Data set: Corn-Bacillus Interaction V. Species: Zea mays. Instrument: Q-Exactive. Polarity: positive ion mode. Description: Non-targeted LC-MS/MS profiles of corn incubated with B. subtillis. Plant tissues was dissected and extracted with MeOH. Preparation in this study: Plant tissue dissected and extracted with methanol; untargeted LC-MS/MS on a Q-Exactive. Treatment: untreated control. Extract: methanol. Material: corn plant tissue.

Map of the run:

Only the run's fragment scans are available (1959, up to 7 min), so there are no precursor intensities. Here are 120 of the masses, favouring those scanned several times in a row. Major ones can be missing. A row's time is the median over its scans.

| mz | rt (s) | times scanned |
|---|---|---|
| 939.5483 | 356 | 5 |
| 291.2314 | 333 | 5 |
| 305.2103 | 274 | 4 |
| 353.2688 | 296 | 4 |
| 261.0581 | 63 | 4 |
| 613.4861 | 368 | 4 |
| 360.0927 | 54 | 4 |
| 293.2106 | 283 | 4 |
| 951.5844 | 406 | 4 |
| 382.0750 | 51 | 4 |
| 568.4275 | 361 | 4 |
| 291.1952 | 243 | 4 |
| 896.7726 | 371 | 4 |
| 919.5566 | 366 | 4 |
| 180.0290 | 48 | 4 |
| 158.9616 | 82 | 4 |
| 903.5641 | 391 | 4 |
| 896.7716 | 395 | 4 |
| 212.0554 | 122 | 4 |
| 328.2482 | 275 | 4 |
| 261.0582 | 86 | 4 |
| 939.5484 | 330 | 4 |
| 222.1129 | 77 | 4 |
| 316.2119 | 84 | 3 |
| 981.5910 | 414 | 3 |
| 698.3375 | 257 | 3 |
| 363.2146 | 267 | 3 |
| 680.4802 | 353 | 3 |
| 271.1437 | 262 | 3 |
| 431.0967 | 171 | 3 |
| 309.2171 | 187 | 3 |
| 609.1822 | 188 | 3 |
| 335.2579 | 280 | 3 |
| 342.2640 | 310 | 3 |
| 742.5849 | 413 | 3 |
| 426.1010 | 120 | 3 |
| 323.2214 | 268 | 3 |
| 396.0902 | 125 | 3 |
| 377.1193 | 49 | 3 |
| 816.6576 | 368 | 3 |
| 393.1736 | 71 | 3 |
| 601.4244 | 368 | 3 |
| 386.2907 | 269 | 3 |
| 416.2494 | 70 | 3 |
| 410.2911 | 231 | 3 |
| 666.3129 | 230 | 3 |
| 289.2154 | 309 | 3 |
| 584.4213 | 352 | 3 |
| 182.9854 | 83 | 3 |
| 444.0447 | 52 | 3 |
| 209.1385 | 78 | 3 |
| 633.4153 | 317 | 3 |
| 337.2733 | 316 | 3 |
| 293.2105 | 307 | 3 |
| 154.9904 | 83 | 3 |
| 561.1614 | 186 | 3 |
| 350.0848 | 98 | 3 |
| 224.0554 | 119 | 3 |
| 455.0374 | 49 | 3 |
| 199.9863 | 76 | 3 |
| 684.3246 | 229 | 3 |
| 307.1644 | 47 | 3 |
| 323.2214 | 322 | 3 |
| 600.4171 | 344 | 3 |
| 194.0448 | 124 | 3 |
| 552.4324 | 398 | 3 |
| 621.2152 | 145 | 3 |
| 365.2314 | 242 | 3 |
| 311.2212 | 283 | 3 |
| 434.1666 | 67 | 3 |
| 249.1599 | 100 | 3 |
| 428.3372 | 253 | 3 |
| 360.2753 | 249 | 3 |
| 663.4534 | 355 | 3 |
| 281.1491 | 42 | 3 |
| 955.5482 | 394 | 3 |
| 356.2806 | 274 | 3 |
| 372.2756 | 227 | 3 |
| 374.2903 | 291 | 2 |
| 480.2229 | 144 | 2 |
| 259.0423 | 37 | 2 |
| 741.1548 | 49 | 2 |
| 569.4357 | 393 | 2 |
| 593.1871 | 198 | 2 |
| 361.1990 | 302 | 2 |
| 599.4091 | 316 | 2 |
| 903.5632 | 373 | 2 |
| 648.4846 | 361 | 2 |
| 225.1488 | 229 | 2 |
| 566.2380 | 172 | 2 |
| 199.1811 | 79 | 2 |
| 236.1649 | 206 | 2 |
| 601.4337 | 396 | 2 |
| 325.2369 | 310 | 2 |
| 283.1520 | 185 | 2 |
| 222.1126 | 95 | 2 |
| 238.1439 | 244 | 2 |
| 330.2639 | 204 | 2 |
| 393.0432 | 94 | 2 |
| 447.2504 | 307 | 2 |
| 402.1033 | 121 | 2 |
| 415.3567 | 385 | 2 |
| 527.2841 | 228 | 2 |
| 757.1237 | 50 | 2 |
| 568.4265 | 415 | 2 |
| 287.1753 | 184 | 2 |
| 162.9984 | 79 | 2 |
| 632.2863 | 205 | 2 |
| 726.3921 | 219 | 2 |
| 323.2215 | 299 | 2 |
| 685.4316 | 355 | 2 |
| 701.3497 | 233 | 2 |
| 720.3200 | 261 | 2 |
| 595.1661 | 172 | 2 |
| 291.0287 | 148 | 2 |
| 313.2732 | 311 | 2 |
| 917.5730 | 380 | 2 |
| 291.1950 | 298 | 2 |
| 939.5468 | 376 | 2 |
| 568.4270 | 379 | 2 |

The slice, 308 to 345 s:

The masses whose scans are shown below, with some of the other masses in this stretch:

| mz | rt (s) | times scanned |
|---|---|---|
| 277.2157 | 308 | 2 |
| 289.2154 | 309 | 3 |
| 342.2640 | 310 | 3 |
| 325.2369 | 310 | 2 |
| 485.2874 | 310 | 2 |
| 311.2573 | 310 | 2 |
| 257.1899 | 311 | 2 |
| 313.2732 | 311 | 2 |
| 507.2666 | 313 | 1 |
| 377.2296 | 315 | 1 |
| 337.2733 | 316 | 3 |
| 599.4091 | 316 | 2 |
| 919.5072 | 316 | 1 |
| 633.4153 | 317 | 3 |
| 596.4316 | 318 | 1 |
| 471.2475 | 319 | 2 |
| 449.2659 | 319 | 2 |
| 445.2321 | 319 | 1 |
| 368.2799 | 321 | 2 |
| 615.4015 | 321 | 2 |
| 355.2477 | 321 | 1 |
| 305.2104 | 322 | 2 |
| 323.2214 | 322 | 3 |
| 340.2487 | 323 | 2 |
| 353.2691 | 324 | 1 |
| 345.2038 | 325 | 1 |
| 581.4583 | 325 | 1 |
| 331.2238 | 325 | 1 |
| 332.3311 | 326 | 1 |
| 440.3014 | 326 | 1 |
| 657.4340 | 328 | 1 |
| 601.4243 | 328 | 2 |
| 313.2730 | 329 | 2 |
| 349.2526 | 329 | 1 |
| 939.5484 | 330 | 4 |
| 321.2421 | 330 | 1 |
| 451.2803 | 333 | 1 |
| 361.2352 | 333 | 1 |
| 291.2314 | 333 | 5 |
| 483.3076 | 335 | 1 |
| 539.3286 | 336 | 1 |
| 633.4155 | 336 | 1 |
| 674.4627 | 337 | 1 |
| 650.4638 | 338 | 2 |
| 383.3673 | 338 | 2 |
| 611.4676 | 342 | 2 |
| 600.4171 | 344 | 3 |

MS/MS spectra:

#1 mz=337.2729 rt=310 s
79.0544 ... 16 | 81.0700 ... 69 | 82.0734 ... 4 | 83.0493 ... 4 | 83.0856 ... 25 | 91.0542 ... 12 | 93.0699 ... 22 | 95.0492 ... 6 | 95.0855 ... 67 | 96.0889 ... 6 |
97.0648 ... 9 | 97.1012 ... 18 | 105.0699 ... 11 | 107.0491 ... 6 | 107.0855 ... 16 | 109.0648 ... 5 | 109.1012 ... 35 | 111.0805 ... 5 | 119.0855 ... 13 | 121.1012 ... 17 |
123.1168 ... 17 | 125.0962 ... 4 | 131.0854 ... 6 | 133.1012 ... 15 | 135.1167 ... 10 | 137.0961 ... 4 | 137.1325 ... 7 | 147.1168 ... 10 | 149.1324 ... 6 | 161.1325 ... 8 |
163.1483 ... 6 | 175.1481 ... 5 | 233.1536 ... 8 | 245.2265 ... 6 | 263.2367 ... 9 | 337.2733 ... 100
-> Tentatively the lipid MG 18:2 (C21H38O4, [M+H-H2O]+).
Assigned peaks:
  79.0544 C6H7+
  81.0700 C6H9+
  83.0493 C5H7O+
  83.0856 C6H11+
  91.0542 C7H7+
  93.0699 C7H9+
  95.0492 C6H7O+
  95.0855 C7H11+
  97.0648 C6H9O+
  97.1012 C7H13+
  105.0699 C8H9+
  107.0491 C7H7O+
  107.0855 C8H11+
  109.0648 C7H9O+
  109.1012 C8H13+
  111.0805 C7H11O+
  119.0855 C9H11+
  123.1168 C9H15+
  125.0962 C8H13O+
  131.0854 C10H11+
  135.1167 C10H15+
  137.0961 C9H13O+
  137.1325 C10H17+
  147.1168 C11H15+ (loss of C10H22O3)
  149.1324 C11H17+ (loss of C10H20O3)
  161.1325 C12H17+ (loss of C9H20O3)
  163.1483 C12H19+ (loss of C9H18O3)
  175.1481 C13H19+ (loss of C8H18O3)
  245.2265 C18H29+ (loss of C3H8O3)
  263.2367 C18H31O+ (loss of C3H6O2)
  337.2733 C21H37O3+ precursor

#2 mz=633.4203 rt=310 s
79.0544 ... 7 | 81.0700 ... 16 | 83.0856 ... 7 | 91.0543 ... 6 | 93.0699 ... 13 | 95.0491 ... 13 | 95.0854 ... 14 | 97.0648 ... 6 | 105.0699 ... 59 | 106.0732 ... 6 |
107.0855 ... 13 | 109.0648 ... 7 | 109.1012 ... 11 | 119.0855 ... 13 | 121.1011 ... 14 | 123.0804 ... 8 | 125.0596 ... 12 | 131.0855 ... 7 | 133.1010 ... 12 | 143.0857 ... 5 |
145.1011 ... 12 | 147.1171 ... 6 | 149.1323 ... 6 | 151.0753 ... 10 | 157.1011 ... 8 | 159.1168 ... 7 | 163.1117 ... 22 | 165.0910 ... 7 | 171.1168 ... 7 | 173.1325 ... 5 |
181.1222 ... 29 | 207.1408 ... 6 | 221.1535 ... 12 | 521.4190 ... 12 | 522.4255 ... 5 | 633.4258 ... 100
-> Candidate ion formulas, none certain: C33H61O11+, score 0.78. Top candidate: [M+H]+ of C33H60O11. If C33H61O11+: peaks explained: 521.4190 C32H57O5+, 221.1535 C14H21O2+, 181.1222 C11H17O2+, 173.1325 C13H17+, 171.1168 C13H15+, 165.0910 C10H13O2+, 163.1117 C11H15O+, 159.1168 C12H15+, 157.1011 C12H13+, 151.0753 C9H11O2+, 149.1323 C11H17+, 147.1171 C11H15+, 145.1011 C11H13+, 143.0857 C11H11+, 131.0855 C10H11+, 125.0596 C7H9O2+, 123.0804 C8H11O+, 119.0855 C9H11+, 109.1012 C8H13+, 109.0648 C7H9O+, 107.0855 C8H11+, 105.0699 C8H9+, 97.0648 C6H9O+, 95.0854 C7H11+, 95.0491 C6H7O+, 93.0699 C7H9+, 91.0543 C7H7+, 83.0856 C6H11+, 81.0700 C6H9+, 79.0544 C6H7+.

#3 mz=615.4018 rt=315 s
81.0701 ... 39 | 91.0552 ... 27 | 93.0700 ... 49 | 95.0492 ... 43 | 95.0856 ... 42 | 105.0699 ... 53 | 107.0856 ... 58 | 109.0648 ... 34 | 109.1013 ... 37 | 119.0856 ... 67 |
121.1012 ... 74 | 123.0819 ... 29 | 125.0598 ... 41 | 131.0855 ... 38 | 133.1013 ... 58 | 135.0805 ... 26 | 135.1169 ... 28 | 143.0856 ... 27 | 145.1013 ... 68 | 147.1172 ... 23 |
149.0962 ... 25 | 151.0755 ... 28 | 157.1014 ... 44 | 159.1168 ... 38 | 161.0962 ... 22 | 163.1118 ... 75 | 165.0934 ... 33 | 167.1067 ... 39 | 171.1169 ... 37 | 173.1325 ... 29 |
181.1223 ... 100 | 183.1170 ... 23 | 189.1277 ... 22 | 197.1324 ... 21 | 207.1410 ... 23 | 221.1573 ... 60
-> Best ion formula, uncertain: C40H55O5+.
Assigned peaks:
  81.0701 C6H9+
  91.0552 C7H7+
  93.0700 C7H9+
  95.0492 C6H7O+
  95.0856 C7H11+
  105.0699 C8H9+
  107.0856 C8H11+
  109.0648 C7H9O+
  109.1013 C8H13+
  119.0856 C9H11+
  125.0598 C7H9O2+
  131.0855 C10H11+
  135.0805 C9H11O+
  135.1169 C10H15+
  143.0856 C11H11+
  145.1013 C11H13+
  147.1172 C11H15+
  149.0962 C10H13O+
  151.0755 C9H11O2+
  157.1014 C12H13+
  159.1168 C12H15+
  161.0962 C11H13O+
  163.1118 C11H15O+
  167.1067 C10H15O2+
  171.1169 C13H15+
  173.1325 C13H17+
  181.1223 C11H17O2+
  183.1170 C14H15+
  189.1277 C13H17O+
  197.1324 C15H17+

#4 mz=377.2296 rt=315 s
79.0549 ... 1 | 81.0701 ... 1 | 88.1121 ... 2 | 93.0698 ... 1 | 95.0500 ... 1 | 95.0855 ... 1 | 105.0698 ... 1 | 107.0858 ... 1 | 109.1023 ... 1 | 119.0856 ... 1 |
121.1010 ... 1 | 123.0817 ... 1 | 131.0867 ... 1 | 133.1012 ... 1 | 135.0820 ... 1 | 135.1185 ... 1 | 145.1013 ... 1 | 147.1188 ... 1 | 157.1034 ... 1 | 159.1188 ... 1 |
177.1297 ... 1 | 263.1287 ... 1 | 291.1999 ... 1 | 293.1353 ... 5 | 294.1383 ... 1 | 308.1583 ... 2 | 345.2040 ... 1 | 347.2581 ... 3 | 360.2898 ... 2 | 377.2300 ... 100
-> Likely formula C20H34O5 ([M+Na]+, ion C20H34NaO5+).
Assigned peaks:
  79.0549 C6H7+
  81.0701 C6H9+
  93.0698 C7H9+
  95.0500 C6H7O+
  95.0855 C7H11+
  105.0698 C8H9+
  107.0858 C8H11+
  119.0856 C9H11+
  145.1013 C11H13+
  293.1353 C14H22NaO5+ (loss of C6H12)
  345.2040 C19H30NaO4+ (loss of CH4O)
  377.2300 C20H34NaO5+ precursor

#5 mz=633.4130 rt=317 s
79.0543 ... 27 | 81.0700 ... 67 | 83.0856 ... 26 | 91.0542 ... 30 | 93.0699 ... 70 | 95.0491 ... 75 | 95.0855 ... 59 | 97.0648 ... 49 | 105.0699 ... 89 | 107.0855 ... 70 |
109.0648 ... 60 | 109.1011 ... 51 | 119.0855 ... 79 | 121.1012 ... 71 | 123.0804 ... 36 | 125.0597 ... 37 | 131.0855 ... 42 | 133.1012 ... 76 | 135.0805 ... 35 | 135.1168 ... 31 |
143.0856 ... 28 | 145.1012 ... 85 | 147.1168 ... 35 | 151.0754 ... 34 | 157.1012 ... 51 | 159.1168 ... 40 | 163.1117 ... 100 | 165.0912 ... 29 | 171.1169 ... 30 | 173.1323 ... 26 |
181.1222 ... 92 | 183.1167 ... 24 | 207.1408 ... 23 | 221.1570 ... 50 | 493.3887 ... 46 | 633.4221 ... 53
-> Small ions: 173.1323 C13H17+, 171.1169 C13H15+, 163.1117 C11H15O+, 159.1168 C12H15+, 157.1012 C12H13+, 147.1168 C11H15+, 145.1012 C11H13+, 143.0856 C11H11+, 135.1168 C10H15+, 135.0805 C9H11O+, 131.0855 C10H11+, 125.0597 C7H9O2+, 123.0804 C8H11O+, 119.0855 C9H11+, 109.1011 C8H13+, 109.0648 C7H9O+, 107.0855 C8H11+, 105.0699 C8H9+, 97.0648 C6H9O+, 95.0855 C7H11+, 95.0491 C6H7O+, 93.0699 C7H9+, 91.0542 C7H7+, 83.0856 C6H11+, 81.0700 C6H9+, 79.0543 C6H7+. Candidate ion formulas, none certain: C40H57O6+, score 0.17. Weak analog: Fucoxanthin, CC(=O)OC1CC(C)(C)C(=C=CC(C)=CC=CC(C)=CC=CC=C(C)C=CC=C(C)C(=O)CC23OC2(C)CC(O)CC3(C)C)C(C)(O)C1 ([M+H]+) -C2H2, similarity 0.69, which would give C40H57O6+.

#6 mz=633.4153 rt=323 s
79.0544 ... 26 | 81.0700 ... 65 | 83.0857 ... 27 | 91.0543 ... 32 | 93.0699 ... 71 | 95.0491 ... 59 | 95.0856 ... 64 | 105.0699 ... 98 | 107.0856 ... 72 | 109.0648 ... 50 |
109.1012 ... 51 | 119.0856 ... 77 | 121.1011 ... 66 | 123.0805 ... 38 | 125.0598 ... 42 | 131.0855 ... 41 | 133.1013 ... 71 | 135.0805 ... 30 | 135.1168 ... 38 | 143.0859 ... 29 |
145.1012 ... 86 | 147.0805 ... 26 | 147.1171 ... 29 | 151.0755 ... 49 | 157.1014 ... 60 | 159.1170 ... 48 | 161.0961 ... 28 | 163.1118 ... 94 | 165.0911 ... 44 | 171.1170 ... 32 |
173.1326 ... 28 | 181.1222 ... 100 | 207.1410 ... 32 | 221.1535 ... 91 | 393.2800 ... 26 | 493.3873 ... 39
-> Best ion formula, uncertain: C40H57O6+.
Assigned peaks:
  79.0544 C6H7+
  81.0700 C6H9+
  83.0857 C6H11+
  91.0543 C7H7+
  93.0699 C7H9+
  95.0491 C6H7O+
  95.0856 C7H11+
  105.0699 C8H9+
  107.0856 C8H11+
  109.0648 C7H9O+
  109.1012 C8H13+
  119.0856 C9H11+
  123.0805 C8H11O+
  125.0598 C7H9O2+
  131.0855 C10H11+
  135.0805 C9H11O+
  135.1168 C10H15+
  143.0859 C11H11+
  145.1012 C11H13+
  147.0805 C10H11O+
  147.1171 C11H15+
  151.0755 C9H11O2+
  157.1014 C12H13+
  159.1170 C12H15+
  161.0961 C11H13O+
  163.1118 C11H15O+
  165.0911 C10H13O2+
  171.1170 C13H15+
  173.1326 C13H17+
  181.1222 C11H17O2+
  221.1535 C14H21O2+
  393.2800 C27H37O2+

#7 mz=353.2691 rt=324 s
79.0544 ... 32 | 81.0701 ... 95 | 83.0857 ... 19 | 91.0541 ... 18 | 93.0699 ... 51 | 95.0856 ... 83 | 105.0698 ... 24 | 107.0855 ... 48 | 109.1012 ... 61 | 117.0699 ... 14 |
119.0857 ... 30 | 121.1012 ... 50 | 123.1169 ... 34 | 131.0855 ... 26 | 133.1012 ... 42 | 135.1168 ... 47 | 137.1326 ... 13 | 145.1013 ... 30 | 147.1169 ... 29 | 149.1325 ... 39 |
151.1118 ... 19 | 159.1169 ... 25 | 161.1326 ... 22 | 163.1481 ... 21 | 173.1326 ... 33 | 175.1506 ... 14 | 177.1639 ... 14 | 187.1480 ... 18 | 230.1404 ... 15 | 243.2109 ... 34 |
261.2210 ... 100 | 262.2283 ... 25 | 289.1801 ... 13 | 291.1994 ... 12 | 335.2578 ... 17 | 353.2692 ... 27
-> Tentatively the lipid MG 18:3 (C21H36O4, [M+H]+).
Assigned peaks:
  79.0544 C6H7+
  81.0701 C6H9+
  83.0857 C6H11+
  91.0541 C7H7+
  93.0699 C7H9+
  95.0856 C7H11+
  105.0698 C8H9+
  107.0855 C8H11+
  109.1012 C8H13+
  117.0699 C9H9+
  119.0857 C9H11+
  123.1169 C9H15+
  131.0855 C10H11+
  135.1168 C10H15+
  137.1326 C10H17+
  145.1013 C11H13+
  147.1169 C11H15+
  149.1325 C11H17+
  151.1118 C10H15O+
  159.1169 C12H15+
  161.1326 C12H17+ (loss of C9H20O4)
  163.1481 C12H19+ (loss of C9H18O4)
  173.1326 C13H17+
  177.1639 C13H21+ (loss of C8H16O4)
  187.1480 C14H19+
  243.2109 C18H27+
  261.2210 C18H29O+ (loss of C3H8O3)
  262.2283 C18H30O+•
  335.2578 C21H35O3+ (loss of H2O)
  353.2692 C21H37O4+ precursor

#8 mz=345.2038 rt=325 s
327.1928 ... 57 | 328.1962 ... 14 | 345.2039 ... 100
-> Likely formula C19H30O4 ([M+Na]+, ion C19H30NaO4+).
Assigned peaks:
  327.1928 C19H28NaO3+ (loss of H2O)
  345.2039 C19H30NaO4+ precursor

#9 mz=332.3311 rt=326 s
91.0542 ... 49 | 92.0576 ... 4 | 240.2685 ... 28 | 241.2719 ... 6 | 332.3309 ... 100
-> The ion is C23H42N+. Likely class: Benzene and substituted derivatives.
Assigned peaks:
  91.0542 C7H7+
  240.2685 C16H34N+ (loss of C7H8)
  332.3309 C23H42N+ precursor

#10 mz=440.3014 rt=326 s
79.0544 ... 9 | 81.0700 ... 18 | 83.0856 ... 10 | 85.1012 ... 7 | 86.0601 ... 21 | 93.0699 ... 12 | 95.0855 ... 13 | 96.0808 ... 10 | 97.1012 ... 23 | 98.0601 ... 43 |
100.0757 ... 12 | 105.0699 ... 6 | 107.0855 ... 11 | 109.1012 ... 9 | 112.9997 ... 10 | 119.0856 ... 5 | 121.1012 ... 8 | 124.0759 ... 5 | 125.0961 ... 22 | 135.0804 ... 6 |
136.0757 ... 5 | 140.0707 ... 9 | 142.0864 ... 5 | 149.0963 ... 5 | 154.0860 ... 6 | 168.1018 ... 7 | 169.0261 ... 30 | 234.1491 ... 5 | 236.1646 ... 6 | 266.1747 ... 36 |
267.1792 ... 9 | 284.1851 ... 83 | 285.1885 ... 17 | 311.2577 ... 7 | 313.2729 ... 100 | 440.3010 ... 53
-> Level 4: C24H41NO6 | [M+H]+.
Assigned peaks:
  79.0544 C6H7+
  81.0700 C6H9+
  83.0856 C6H11+
  85.1012 C6H13+
  86.0601 C4H8NO+
  93.0699 C7H9+
  95.0855 C7H11+
  96.0808 C6H10N+
  97.1012 C7H13+
  98.0601 C5H8NO+
  100.0757 C5H10NO+
  105.0699 C8H9+
  107.0855 C8H11+
  109.1012 C8H13+
  119.0856 C9H11+
  124.0759 C7H10NO+
  125.0961 C8H13O+
  135.0804 C9H11O+
  136.0757 C8H10NO+
  140.0707 C7H10NO2+
  142.0864 C7H12NO2+
  149.0963 C10H13O+
  154.0860 C8H12NO2+
  168.1018 C9H14NO2+
  234.1491 C14H20NO2+
  236.1646 C14H22NO2+
  266.1747 C15H24NO3+ (loss of C9H18O3)
  284.1851 C15H26NO4+ (loss of C9H16O2)
  311.2577 C19H35O3+ (loss of C5H7NO3)
  313.2729 C19H37O3+ (loss of C5H5NO3)
  440.3010 C24H42NO6+ precursor

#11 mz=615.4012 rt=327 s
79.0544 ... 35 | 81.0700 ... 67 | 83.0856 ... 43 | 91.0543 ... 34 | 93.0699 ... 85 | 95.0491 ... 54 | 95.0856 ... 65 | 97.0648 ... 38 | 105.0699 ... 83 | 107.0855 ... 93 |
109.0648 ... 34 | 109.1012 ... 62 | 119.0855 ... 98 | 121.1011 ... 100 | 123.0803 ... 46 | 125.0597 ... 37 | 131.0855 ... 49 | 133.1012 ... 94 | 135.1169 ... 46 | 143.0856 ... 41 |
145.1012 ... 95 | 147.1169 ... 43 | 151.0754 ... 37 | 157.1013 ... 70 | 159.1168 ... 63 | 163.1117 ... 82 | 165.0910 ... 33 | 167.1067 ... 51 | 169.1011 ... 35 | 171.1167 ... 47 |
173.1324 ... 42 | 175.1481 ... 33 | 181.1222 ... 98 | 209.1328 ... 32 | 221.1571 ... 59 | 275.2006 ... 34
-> Best ion formula, uncertain: C40H55O5+.
Assigned peaks:
  79.0544 C6H7+
  81.0700 C6H9+
  83.0856 C6H11+
  91.0543 C7H7+
  93.0699 C7H9+
  95.0491 C6H7O+
  95.0856 C7H11+
  97.0648 C6H9O+
  105.0699 C8H9+
  107.0855 C8H11+
  109.0648 C7H9O+
  109.1012 C8H13+
  119.0855 C9H11+
  123.0803 C8H11O+
  125.0597 C7H9O2+
  131.0855 C10H11+
  135.1169 C10H15+
  143.0856 C11H11+
  145.1012 C11H13+
  147.1169 C11H15+
  151.0754 C9H11O2+
  157.1013 C12H13+
  159.1168 C12H15+
  163.1117 C11H15O+
  165.0910 C10H13O2+
  167.1067 C10H15O2+
  169.1011 C13H13+
  171.1167 C13H15+
  173.1324 C13H17+
  175.1481 C13H19+
  181.1222 C11H17O2+
  209.1328 C16H17+
  275.2006 C18H27O2+

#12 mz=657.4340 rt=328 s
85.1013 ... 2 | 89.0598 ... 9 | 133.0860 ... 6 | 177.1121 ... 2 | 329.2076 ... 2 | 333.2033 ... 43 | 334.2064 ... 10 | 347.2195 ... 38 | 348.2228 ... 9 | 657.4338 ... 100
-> Likely formula C37H62O8 ([M+Na]+, ion C37H62NaO8+).
Assigned peaks:
  85.1013 C6H13+
  329.2076 C19H30NaO3+
  333.2033 C18H30NaO4+
  347.2195 C19H32NaO4+
  657.4338 C37H62NaO8+ precursor

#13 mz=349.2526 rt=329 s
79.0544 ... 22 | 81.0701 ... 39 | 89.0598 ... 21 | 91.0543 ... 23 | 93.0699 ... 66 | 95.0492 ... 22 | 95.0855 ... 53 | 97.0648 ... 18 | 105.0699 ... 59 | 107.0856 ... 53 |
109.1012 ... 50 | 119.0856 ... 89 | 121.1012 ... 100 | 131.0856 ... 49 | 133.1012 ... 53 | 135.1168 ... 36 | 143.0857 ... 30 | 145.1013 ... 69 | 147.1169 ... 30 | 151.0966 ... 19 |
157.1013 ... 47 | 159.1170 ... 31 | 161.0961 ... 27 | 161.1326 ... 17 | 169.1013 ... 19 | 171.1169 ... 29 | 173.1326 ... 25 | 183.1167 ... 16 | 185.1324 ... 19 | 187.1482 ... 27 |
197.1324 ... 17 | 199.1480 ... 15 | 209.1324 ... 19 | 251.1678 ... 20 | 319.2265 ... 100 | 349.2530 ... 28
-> The ion is C25H33O+.
Assigned peaks:
  79.0544 C6H7+
  81.0701 C6H9+
  91.0543 C7H7+
  93.0699 C7H9+
  95.0492 C6H7O+
  95.0855 C7H11+
  97.0648 C6H9O+
  105.0699 C8H9+
  107.0856 C8H11+
  109.1012 C8H13+
  119.0856 C9H11+
  131.0856 C10H11+
  135.1168 C10H15+
  143.0857 C11H11+
  145.1013 C11H13+
  147.1169 C11H15+
  157.1013 C12H13+ (loss of C13H20O)
  159.1170 C12H15+ (loss of C13H18O)
  161.0961 C11H13O+ (loss of C14H20)
  161.1326 C12H17+ (loss of C13H16O)
  169.1013 C13H13+ (loss of C12H20O)
  171.1169 C13H15+ (loss of C12H18O)
  173.1326 C13H17+ (loss of C12H16O)
  183.1167 C14H15+ (loss of C11H18O)
  185.1324 C14H17+ (loss of C11H16O)
  187.1482 C14H19+ (loss of C11H14O)
  197.1324 C15H17+ (loss of C10H16O)
  199.1480 C15H19+ (loss of C10H14O)
  209.1324 C16H17+ (loss of C9H16O)
  349.2530 C25H33O+ precursor
Chance of each structure:
  0.09 CC(C=O)=CC=CC=C(C)C=CC=C(C)C=CC1C(C)=CC(O)CC1(C)C as [M+H-H2O]+
  0.04 CC(C=O)=CC=CC=C(C)C=CC=C(C)C=CC1C(C)=CC=CC1(C)C as [M+H]+ (in silico)
  0.03 CC(C)=CC=CC(C)=CC=CC(C)=CC=CC=C(C)C=CC=C(C)C=O as [M+H]+ (in silico)
  0.84 none of these

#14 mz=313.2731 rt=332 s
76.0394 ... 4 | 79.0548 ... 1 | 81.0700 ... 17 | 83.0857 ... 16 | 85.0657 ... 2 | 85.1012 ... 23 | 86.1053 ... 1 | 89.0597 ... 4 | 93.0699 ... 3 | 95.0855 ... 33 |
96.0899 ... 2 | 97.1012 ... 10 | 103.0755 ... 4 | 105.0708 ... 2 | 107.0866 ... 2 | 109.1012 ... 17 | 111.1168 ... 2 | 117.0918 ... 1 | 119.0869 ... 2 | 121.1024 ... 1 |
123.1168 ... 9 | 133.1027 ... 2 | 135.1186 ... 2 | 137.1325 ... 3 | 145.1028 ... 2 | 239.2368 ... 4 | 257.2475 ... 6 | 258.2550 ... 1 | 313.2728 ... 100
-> Likely the lipid MG 16:0 (C19H38O4, [M+H-H2O]+).
Assigned peaks:
  79.0548 C6H7+
  81.0700 C6H9+
  83.0857 C6H11+
  85.0657 C5H9O+
  85.1012 C6H13+
  93.0699 C7H9+
  95.0855 C7H11+
  97.1012 C7H13+
  103.0755 C5H11O2+
  105.0708 C8H9+
  109.1012 C8H13+
  111.1168 C8H15+
  117.0918 C6H13O2+ (loss of C13H24O)
  123.1168 C9H15+ (loss of C10H22O3)
  137.1325 C10H17+ (loss of C9H20O3)
  239.2368 C16H31O+ (loss of C3H6O2)
  257.2475 C16H33O2+ (loss of C3H4O)
  313.2728 C19H37O3+ precursor

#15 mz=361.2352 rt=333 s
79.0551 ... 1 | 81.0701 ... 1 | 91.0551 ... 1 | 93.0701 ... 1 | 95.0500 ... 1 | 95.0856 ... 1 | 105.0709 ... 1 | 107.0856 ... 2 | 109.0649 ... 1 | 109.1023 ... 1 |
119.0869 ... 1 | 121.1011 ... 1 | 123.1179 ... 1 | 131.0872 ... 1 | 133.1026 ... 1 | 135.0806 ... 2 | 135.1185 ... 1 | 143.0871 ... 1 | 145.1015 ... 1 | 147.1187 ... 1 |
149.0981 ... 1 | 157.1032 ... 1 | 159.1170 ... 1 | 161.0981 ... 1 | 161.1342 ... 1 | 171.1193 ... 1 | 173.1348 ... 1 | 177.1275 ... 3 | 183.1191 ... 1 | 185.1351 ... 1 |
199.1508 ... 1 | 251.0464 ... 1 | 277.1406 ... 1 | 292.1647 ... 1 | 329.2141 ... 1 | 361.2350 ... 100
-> Likely formula C20H34O4 ([M+Na]+, ion C20H34NaO4+).
Assigned peaks:
  79.0551 C6H7+
  81.0701 C6H9+
  91.0551 C7H7+
  93.0701 C7H9+
  95.0500 C6H7O+
  95.0856 C7H11+
  107.0856 C8H11+
  109.0649 C7H9O+
  135.0806 C9H11O+
  145.1015 C11H13+
  159.1170 C12H15+
  177.1275 C12H17O+ (loss of C8H17NaO3)
  277.1406 C14H22NaO4+ (loss of C6H12)
  361.2350 C20H34NaO4+ precursor
Chance of each structure for C20H34O4 [M+Na]+:
  0.10 aphidicolin, CC1(CO)C(O)CCC2(C)C1CCC1CC3CC12CCC3(O)CO
  0.06 Kirenol, CC1(C(O)CO)C=C2CCC3C(C)(CO)CC(O)CC3(C)C2CC1
  0.84 none of these

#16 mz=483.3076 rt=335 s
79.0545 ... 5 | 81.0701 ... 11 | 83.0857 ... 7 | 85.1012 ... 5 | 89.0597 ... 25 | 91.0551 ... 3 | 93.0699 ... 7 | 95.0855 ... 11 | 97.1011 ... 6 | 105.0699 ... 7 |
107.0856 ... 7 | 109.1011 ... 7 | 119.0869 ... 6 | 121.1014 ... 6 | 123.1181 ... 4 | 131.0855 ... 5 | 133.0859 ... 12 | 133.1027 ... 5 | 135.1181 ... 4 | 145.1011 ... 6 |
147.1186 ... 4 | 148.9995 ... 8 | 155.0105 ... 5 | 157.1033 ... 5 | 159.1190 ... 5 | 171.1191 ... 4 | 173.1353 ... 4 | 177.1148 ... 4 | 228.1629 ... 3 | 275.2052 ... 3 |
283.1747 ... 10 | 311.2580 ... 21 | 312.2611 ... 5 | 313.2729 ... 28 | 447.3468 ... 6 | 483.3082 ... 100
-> Small ions: 145.1011 C11H13+, 131.0855 C10H11+, 109.1011 C8H13+, 107.0856 C8H11+, 105.0699 C8H9+, 97.1011 C7H13+, 95.0855 C7H11+, 93.0699 C7H9+, 89.0597 C4H9O2+, 85.1012 C6H13+, 83.0857 C6H11+, 81.0701 C6H9+, 79.0545 C6H7+. Candidate ion formulas, none certain: C23H48O8P+, score 0.47; C25H43N2O7+, score 0.10.

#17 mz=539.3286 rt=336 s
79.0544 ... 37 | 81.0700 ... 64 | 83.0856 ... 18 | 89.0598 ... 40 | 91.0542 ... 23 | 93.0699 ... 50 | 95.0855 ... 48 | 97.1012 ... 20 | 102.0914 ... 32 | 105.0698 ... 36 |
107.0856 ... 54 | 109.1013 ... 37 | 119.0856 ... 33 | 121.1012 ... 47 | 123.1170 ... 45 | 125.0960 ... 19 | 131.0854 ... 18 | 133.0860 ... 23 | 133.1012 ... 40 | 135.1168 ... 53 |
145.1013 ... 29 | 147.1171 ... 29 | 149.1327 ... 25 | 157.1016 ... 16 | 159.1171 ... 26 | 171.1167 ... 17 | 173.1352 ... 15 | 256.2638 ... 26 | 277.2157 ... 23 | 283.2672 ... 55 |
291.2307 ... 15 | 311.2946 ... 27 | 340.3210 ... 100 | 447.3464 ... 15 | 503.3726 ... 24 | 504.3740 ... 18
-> Small ions: 171.1167 C13H15+, 159.1171 C12H15+, 157.1016 C12H13+, 149.1327 C11H17+, 147.1171 C11H15+, 145.1013 C11H13+, 135.1168 C10H15+, 131.0854 C10H11+, 125.0960 C8H13O+, 123.1170 C9H15+, 119.0856 C9H11+, 109.1013 C8H13+, 107.0856 C8H11+, 105.0698 C8H9+, 102.0914 C5H12NO+, 97.1012 C7H13+, 95.0855 C7H11+, 93.0699 C7H9+, 91.0542 C7H7+, 89.0598 C4H9O2+, 83.0856 C6H11+, 81.0700 C6H9+, 79.0544 C6H7+.

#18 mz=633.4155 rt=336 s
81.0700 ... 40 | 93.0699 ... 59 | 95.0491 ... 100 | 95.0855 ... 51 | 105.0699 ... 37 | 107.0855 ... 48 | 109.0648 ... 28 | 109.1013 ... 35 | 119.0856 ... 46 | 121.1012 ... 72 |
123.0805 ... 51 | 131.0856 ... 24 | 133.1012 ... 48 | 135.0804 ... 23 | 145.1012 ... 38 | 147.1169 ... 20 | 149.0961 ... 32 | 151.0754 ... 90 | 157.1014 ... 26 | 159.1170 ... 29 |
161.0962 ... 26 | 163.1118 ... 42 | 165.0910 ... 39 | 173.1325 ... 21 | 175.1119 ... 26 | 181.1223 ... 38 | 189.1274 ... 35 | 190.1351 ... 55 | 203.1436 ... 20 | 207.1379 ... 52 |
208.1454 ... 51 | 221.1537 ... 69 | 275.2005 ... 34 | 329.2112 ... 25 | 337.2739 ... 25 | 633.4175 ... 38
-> Likely formula C31H62O11 ([M+Na]+, ion C31H62NaO11+). This ion alone may not settle the call.
Assigned peaks:
  81.0700 C6H9+
  93.0699 C7H9+
  95.0491 C6H7O+
  95.0855 C7H11+
  105.0699 C8H9+
  107.0855 C8H11+
  109.0648 C7H9O+
  109.1013 C8H13+
  119.0856 C9H11+
  123.0805 C8H11O+
  131.0856 C10H11+
  135.0804 C9H11O+
  145.1012 C11H13+
  147.1169 C11H15+
  149.0961 C10H13O+
  151.0754 C9H11O2+
  157.1014 C12H13+
  159.1170 C12H15+
  161.0962 C11H13O+
  163.1118 C11H15O+
  165.0910 C10H13O2+
  173.1325 C13H17+
  175.1119 C12H15O+
  181.1223 C11H17O2+
  189.1274 C13H17O+
  190.1351 C13H18O+•
  203.1436 C14H19O+
  207.1379 C13H19O2+
  208.1454 C13H20O2+•
  221.1537 C14H21O2+
  275.2005 C18H27O2+
  329.2112 C21H29O3+
  337.2739 C21H37O3+
  633.4175 C31H62NaO11+ precursor

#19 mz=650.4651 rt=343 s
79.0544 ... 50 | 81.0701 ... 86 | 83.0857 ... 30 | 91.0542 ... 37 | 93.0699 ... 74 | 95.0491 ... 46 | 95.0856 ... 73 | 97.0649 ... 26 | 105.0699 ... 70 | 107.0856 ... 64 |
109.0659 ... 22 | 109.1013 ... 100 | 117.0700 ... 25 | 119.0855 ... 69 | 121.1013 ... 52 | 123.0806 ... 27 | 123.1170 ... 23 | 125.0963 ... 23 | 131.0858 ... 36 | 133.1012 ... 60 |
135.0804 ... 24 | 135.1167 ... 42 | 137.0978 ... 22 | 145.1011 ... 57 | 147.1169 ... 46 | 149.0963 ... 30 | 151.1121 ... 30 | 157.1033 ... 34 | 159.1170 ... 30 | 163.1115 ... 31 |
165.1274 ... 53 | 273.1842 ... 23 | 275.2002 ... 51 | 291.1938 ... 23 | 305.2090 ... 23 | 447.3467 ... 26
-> Best ion formula, uncertain: C37H64NO8+.
Assigned peaks:
  79.0544 C6H7+
  81.0701 C6H9+
  83.0857 C6H11+
  91.0542 C7H7+
  93.0699 C7H9+
  95.0491 C6H7O+
  95.0856 C7H11+
  97.0649 C6H9O+
  105.0699 C8H9+
  107.0856 C8H11+
  109.1013 C8H13+
  117.0700 C9H9+
  119.0855 C9H11+
  123.0806 C8H11O+
  123.1170 C9H15+
  125.0963 C8H13O+
  131.0858 C10H11+
  135.0804 C9H11O+
  135.1167 C10H15+
  145.1011 C11H13+
  147.1169 C11H15+
  149.0963 C10H13O+
  151.1121 C10H15O+
  159.1170 C12H15+
  163.1115 C11H15O+
  165.1274 C11H17O+
  273.1842 C18H25O2+
  275.2002 C18H27O2+
  447.3467 C28H47O4+

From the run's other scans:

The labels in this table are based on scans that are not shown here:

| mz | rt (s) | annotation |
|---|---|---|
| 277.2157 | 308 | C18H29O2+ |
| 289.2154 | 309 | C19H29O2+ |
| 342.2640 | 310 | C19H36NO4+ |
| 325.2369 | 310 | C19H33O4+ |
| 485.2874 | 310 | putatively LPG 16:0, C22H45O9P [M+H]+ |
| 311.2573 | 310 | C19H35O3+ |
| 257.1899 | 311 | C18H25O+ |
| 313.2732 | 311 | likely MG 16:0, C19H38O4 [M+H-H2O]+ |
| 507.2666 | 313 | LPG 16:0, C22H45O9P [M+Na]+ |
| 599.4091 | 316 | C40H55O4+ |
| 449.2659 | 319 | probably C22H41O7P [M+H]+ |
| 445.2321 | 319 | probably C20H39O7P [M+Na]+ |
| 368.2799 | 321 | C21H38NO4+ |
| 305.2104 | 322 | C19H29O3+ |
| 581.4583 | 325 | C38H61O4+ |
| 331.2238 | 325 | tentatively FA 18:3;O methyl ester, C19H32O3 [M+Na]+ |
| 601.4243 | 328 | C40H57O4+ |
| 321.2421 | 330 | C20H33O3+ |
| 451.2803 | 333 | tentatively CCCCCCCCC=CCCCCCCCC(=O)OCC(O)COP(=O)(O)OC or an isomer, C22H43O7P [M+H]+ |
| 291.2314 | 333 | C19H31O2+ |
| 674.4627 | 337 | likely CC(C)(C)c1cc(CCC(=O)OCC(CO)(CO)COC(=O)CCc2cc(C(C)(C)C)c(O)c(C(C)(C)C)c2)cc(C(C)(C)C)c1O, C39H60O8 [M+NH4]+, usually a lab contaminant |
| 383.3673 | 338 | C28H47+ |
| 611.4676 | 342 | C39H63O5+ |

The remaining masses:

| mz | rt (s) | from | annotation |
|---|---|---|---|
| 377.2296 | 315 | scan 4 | probably C20H34O5 [M+Na]+ |
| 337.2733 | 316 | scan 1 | tentatively MG 18:2, C21H38O4 [M+H-H2O]+ |
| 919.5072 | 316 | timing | probably [2M+Na]+ of the molecule that gives 449.2659 (C22H41O7P) |
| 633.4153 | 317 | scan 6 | tentatively C40H57O6+ |
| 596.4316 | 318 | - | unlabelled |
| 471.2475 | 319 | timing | probably [M+Na]+ of the molecule that gives 449.2659 (C22H41O7P) |
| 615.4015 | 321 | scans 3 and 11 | tentatively C40H55O5+ |
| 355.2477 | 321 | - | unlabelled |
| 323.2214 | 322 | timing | probably [M+H]+ of the molecule that gives 345.2038 (C19H30O4) |
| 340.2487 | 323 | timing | probably [M+NH4]+ of the molecule that gives 345.2038 (C19H30O4) |
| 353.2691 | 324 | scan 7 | tentatively MG 18:3, C21H36O4 [M+H]+ |
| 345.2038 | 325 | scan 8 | probably C19H30O4 [M+Na]+ |
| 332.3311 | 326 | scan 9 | C23H42N+ |
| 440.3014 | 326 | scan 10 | probably C24H41NO6 [M+H]+ |
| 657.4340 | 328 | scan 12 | probably C37H62O8 [M+Na]+ |
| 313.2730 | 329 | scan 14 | likely MG 16:0, C19H38O4 [M+H-H2O]+ |
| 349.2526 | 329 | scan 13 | C25H33O+ |
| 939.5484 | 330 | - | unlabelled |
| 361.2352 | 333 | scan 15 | probably C20H34O4 [M+Na]+ |
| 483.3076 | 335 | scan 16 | unlabelled |
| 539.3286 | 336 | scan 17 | unlabelled |
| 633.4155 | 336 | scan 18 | probably C31H62O11 [M+Na]+ |
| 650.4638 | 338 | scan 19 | tentatively C37H64NO8+ |
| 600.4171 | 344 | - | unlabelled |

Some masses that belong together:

- At 319 s, 3 masses probably come from one molecule, C22H41O7P: 449.2659 [M+H]+, 471.2475 [M+Na]+ and 919.5072 [2M+Na]+.
- At 325 s, 3 masses probably come from one molecule, C19H30O4: 345.2038 [M+Na]+, 323.2214 [M+H]+ and 340.2487 [M+NH4]+.